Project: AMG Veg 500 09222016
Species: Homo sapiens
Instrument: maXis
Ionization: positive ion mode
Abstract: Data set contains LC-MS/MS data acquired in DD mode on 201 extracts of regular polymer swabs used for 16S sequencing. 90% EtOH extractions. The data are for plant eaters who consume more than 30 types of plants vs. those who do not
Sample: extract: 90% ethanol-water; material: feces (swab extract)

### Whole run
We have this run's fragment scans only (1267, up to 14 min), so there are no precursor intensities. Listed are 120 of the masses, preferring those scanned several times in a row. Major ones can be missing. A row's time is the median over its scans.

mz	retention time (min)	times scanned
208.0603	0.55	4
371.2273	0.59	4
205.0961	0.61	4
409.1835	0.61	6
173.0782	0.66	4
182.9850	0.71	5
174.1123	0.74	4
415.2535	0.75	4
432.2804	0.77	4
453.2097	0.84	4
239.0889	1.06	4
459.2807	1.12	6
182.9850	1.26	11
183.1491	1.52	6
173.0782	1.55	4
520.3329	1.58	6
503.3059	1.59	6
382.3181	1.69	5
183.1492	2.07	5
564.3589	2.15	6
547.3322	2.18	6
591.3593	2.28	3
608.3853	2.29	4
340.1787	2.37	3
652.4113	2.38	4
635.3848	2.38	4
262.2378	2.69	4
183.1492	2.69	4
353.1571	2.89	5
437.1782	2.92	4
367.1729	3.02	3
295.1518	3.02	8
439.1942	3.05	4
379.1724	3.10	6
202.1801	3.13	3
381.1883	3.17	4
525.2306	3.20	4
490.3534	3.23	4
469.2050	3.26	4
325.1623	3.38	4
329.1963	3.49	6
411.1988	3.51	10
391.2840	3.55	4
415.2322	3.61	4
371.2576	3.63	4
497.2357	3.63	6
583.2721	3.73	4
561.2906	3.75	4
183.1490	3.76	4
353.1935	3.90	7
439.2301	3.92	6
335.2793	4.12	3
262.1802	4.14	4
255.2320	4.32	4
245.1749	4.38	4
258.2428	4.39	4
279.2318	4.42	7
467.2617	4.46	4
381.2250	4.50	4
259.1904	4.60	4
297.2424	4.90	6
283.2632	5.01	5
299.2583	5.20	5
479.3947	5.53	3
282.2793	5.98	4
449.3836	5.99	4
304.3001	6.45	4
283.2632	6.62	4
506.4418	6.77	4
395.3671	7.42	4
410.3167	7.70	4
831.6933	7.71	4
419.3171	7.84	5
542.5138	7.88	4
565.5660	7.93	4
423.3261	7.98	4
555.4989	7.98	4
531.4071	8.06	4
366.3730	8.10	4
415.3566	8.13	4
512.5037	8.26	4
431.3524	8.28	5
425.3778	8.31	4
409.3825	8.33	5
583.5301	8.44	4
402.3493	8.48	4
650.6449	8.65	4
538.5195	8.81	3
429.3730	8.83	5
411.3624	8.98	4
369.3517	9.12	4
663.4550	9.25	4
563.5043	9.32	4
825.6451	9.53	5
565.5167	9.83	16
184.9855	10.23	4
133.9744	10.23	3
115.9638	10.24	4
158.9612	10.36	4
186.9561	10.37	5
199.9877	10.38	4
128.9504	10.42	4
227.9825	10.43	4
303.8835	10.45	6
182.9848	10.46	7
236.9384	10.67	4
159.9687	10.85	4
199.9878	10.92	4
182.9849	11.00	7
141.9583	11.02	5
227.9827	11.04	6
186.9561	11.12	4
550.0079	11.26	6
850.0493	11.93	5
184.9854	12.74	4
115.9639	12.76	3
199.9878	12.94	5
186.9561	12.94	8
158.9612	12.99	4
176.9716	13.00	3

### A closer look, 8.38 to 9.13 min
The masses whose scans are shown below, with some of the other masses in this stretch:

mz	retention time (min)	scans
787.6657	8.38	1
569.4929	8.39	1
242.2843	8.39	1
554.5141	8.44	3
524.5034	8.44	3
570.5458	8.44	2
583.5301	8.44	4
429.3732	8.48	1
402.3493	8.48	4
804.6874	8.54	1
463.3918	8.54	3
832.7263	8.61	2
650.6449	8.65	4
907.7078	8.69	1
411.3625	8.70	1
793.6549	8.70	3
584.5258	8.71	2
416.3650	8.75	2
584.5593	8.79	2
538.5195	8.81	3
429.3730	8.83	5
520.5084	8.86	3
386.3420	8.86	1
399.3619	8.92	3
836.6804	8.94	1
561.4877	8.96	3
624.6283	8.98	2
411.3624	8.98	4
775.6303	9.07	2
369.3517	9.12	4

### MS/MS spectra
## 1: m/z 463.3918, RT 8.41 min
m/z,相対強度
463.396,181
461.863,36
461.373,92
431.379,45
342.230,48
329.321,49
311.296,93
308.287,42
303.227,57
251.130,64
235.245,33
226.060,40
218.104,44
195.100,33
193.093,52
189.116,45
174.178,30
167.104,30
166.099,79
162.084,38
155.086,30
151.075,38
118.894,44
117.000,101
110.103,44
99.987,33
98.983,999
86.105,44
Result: Tentative composition C26H56O4P+.
Fragment ions: 329.321 C24H41+; 98.983 H4O4P+

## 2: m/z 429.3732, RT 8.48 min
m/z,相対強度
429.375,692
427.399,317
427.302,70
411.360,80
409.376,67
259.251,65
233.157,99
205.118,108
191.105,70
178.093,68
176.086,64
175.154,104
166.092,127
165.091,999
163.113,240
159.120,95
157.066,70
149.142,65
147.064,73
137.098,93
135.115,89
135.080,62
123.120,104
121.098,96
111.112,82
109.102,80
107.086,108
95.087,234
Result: The ion is C29H49O2+.

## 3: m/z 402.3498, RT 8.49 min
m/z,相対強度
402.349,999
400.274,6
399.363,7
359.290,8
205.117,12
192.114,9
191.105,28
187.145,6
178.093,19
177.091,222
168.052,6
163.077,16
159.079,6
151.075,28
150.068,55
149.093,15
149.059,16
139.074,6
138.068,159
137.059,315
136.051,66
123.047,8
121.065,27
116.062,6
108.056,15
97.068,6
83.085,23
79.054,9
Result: Tentative formulas, best first: C23H49NO2P+ 0.11. Low-mass fragments fit 121.065 C8H9O+, 83.085 C6H11+.

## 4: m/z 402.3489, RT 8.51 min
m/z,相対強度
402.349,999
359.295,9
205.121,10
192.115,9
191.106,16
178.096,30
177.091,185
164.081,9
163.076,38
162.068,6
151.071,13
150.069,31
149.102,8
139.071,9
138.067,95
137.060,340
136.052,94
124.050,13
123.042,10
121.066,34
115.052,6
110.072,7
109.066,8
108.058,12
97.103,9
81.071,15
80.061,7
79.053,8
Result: Tentative formulas, best first: C23H49NO2P+ 0.09.

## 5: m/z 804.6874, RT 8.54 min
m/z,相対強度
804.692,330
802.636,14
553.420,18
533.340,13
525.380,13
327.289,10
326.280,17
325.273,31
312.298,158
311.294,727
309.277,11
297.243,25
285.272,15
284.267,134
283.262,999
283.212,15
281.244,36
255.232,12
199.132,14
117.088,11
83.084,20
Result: Tentatively CCCCCCCCCCCCCCCCCC(=O)OCCOCCOCCOCCOCCOCCOC(=O)CCCCCCCCCCCCCCC or a related isomer (C46H90O9, [M+NH4]+).
Fragment ions: 804.692 C46H94NO9+ (precursor); 311.294 C20H39O2+; 283.262 C18H35O2+
Chance of each structure for C46H90O9 [M+NH4]+: CCCCCCCCCCCCCCCCCC(=O)OCCOCCOCCOCCOCCOCCOC(=O)CCCCCCCCCCCCCCC: 0.43; not listed: 0.57

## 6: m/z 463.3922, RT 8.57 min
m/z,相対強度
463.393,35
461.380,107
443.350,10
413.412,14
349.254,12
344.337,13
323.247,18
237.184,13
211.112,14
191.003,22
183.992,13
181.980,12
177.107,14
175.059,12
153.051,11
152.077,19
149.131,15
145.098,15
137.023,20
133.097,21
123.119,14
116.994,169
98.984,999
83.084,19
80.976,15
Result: Tentative composition C26H56O4P+.
Fragment ions: 463.393 C26H56O4P+ (precursor); 98.984 H4O4P+

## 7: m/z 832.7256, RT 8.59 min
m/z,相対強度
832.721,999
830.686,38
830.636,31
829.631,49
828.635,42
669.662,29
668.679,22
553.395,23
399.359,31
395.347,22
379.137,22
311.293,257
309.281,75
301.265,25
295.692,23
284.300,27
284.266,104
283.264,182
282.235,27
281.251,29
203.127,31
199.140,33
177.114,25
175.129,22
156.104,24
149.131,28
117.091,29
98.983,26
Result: Low-mass fragments fit 117.091 C6H13O2+.

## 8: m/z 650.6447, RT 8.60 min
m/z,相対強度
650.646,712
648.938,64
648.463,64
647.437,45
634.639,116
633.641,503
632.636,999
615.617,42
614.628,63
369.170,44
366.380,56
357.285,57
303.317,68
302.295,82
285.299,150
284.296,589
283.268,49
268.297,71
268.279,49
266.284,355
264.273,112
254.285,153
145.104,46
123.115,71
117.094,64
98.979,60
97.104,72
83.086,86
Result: A weak lead: Cer 42:1;O2, C42H83NO3, [M+H]+. A better scan would help confirm this.
Fragment ions: 650.646 C42H84NO3+ (precursor); 632.636 C42H82NO2+ loss of H2O; 284.296 C18H38NO+; 266.284 C18H36N+; 254.285 C17H36N+; 83.086 C6H11+

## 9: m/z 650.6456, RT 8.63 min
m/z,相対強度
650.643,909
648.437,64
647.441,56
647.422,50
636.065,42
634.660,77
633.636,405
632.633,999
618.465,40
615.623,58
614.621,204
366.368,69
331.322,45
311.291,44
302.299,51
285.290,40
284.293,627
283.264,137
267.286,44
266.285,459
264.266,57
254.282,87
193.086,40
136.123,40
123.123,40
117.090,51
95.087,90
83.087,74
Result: A weak lead: Cer 42:1;O2, C42H83NO3, [M+H]+. A better scan would help confirm this.
Fragment ions: 650.643 C42H84NO3+ (precursor); 632.633 C42H82NO2+ loss of H2O; 614.621 C42H80NO+ loss of 2 H2O; 331.322 C20H43O3+; 284.293 C18H38NO+; 283.264 C18H35O2+; 266.285 C18H36N+

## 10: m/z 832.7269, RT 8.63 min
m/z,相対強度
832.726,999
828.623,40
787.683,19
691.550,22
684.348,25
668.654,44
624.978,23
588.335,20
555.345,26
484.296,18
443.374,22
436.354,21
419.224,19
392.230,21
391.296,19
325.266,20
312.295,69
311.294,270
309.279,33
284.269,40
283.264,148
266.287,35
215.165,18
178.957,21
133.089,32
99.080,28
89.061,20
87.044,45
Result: Low-mass fragments fit 87.044 C4H7O2+.

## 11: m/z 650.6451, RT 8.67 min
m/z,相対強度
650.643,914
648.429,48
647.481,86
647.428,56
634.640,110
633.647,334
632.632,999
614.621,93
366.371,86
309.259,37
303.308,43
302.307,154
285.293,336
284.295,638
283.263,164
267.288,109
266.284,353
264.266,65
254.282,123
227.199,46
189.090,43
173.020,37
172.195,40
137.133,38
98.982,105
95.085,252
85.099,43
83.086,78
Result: Probably Cer 42:1;O2, C42H83NO3, as [M+H]+.
Fragment ions: 650.643 C42H84NO3+ (precursor); 632.632 C42H82NO2+ loss of H2O; 614.621 C42H80NO+ loss of 2 H2O; 366.371 C24H48NO+; 284.295 C18H38NO+; 283.263 C18H35O2+; 266.284 C18H36N+; 95.085 C7H11+; 83.086 C6H11+

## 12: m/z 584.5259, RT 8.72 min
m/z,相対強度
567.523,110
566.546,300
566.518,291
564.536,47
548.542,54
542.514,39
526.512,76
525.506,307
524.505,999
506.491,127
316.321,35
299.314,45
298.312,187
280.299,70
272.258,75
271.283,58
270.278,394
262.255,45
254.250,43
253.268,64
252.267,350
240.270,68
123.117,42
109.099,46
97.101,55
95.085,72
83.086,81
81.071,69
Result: Ion C35H70NO5+, likely [M+H]+ of C35H69NO5; structure open.
Fragment ions: 524.505 C33H66NO3+ loss of C2H4O2; 506.491 C33H64NO2+ loss of C2H6O3; 280.299 C19H38N+; 272.258 C16H34NO2+; 270.278 C17H36NO+; 252.267 C17H34N+; 123.117 C9H15+; 97.101 C7H13+; 95.085 C7H11+; 83.086 C6H11+; 81.071 C6H9+

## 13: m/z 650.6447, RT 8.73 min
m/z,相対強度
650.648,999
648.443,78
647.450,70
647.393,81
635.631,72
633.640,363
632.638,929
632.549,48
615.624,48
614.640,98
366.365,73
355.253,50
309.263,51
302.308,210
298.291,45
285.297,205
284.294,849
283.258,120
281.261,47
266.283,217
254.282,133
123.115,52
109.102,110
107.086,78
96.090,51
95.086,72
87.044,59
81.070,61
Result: Low-mass fragments fit 107.086 C8H11+, 87.044 C4H7O2+, 81.070 C6H9+.

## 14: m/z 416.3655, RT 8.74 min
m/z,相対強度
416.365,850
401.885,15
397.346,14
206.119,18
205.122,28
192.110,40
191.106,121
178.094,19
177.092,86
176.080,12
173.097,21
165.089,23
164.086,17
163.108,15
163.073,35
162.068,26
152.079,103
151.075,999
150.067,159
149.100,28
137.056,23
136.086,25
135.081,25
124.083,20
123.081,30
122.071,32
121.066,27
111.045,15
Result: Tentative formulas, best first: C24H51NO2P+ 0.13.

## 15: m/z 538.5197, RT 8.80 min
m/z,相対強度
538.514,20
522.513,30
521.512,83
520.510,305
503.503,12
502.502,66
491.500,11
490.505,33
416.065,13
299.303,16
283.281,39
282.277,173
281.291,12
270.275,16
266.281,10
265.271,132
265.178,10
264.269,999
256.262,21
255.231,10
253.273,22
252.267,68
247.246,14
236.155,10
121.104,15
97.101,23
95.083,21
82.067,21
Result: The fragments point to ceramide: Cer 18:1;O2/16:0, C34H67NO3, [M+H]+.
Fragment ions: 538.514 C34H68NO3+ (precursor); 520.510 C34H66NO2+ loss of H2O; 264.269 C18H34N+; 252.267 C17H34N+

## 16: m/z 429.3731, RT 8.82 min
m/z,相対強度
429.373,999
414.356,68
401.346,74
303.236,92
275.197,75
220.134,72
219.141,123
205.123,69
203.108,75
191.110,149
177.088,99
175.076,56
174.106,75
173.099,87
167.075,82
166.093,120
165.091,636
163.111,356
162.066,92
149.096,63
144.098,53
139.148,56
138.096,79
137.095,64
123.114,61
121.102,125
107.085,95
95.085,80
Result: The ion is C29H49O2+.

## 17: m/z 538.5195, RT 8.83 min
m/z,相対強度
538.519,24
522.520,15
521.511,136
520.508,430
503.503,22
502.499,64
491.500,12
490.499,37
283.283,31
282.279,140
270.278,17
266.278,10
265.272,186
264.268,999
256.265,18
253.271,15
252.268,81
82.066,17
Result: The fragments point to ceramide: Cer 18:1;O2/16:0, C34H67NO3, [M+H]+.
Fragment ions: 538.519 C34H68NO3+ (precursor); 520.508 C34H66NO2+ loss of H2O; 502.499 C34H64NO+ loss of 2 H2O; 282.279 C18H36NO+; 264.268 C18H34N+; 252.268 C17H34N+

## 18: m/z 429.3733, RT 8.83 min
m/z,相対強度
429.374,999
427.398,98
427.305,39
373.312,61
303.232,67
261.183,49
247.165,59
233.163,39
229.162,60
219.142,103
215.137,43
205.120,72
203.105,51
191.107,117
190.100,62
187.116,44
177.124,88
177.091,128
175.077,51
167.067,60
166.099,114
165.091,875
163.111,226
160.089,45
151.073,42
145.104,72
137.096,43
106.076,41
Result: The ion is C29H49O2+.
Fragment ions: 429.374 C29H49O2+ (precursor); 303.232 C20H31O2+; 191.107 C12H15O2+; 177.091 C11H13O2+; 166.099 C10H14O2+•; 165.091 C10H13O2+; 163.111 C11H15O+; 137.096 C9H13O+

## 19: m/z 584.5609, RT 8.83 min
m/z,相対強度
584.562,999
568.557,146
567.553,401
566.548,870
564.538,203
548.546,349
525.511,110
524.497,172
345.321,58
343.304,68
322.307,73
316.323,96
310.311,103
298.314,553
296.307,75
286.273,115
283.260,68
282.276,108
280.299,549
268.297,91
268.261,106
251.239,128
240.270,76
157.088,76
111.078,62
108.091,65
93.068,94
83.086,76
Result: The ion is C36H74NO4+. A better scan would help confirm this.

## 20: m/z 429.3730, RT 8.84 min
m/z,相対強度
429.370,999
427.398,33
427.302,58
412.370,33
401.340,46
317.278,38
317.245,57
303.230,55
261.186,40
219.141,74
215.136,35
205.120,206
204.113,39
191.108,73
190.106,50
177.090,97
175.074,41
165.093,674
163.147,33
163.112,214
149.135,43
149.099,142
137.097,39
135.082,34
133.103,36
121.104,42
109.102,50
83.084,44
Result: The ion is C29H49O2+.

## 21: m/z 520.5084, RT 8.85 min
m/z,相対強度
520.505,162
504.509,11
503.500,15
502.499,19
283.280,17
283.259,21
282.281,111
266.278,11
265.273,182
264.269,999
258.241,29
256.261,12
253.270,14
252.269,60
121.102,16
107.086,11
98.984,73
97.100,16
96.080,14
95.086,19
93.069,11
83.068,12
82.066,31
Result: Appears at about the same time as scan 15, and together they fit one molecule, C34H67NO3, as [M+H]+ there and [M+H-H2O]+ here. So this ion is probably C34H66NO2+.
Fragment ions: 520.505 C34H66NO2+ (precursor); 264.269 C18H34N+; 252.269 C17H34N+

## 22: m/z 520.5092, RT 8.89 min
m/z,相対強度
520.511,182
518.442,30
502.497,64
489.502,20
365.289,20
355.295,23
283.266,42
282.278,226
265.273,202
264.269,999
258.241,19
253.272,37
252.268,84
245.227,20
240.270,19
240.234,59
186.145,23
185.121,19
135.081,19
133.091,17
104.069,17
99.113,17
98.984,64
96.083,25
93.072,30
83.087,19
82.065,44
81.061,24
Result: Elutes with scan 15, and the two masses fit one molecule, C34H67NO3, as [M+H]+ there and [M+H-H2O]+ here. That would make the ion C34H66NO2+.
Fragment ions: 520.511 C34H66NO2+ (precursor); 502.497 C34H64NO+ loss of H2O; 282.278 C18H36NO+; 264.269 C18H34N+; 252.268 C17H34N+; 82.065 C5H8N+

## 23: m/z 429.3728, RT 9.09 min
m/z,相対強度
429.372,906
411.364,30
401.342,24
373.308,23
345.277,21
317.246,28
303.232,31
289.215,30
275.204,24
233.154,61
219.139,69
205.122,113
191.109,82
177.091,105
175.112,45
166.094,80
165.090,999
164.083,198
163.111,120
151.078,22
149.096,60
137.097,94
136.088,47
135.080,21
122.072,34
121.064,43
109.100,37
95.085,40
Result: Ion C29H49O2+, likely [M+H]+ of C29H48O2; structure open. Likely class: Prenol lipids.
Fragment ions: 429.372 C29H49O2+ (precursor); 233.154 C15H21O2+; 219.139 C14H19O2+; 205.122 C13H17O2+; 177.091 C11H13O2+; 175.112 C12H15O+; 165.090 C10H13O2+; 164.083 C10H12O2+•; 163.111 C11H15O+; 149.096 C10H13O+; 137.097 C9H13O+; 121.064 C8H9O+; 95.085 C7H11+

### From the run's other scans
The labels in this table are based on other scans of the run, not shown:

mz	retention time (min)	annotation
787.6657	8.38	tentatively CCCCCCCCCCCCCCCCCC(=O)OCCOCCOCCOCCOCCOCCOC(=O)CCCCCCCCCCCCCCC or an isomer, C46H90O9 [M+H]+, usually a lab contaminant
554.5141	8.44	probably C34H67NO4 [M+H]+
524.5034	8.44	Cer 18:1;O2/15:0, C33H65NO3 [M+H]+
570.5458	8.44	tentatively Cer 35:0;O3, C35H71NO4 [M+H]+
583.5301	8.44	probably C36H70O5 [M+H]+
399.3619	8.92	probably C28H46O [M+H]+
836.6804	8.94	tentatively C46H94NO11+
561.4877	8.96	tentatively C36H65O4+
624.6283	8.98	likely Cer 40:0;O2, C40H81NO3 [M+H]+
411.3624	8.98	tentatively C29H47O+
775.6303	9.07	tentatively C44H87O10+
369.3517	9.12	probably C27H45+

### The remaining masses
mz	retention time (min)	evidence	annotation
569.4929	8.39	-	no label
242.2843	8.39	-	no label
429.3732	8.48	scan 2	probably C29H49O2+
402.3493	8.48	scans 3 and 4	no label
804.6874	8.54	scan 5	tentatively CCCCCCCCCCCCCCCCCC(=O)OCCOCCOCCOCCOCCOCCOC(=O)CCCCCCCCCCCCCCC or an isomer, C46H90O9 [M+NH4]+, usually a lab contaminant
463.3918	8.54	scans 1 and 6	tentatively C26H56O4P+
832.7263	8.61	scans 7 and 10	no label
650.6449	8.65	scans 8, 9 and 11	likely Cer 42:1;O2, C42H83NO3 [M+H]+
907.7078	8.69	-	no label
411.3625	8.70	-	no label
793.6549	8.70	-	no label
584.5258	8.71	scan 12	probably C35H69NO5 [M+H]+
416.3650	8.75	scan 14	no label
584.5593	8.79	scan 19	probably C36H74NO4+
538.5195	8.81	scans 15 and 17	Cer 18:1;O2/16:0, C34H67NO3 [M+H]+
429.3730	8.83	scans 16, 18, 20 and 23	probably C29H48O2 [M+H]+
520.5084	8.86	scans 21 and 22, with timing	probably [M+H-H2O]+ of the molecule that gives 538.5195 (Cer 18:1;O2/16:0)
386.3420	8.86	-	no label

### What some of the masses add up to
- At 8.81 min, 2 masses probably come from one molecule, Cer 18:1;O2/16:0 (C34H67NO3): 538.5195 [M+H]+ and 520.5084 [M+H-H2O]+.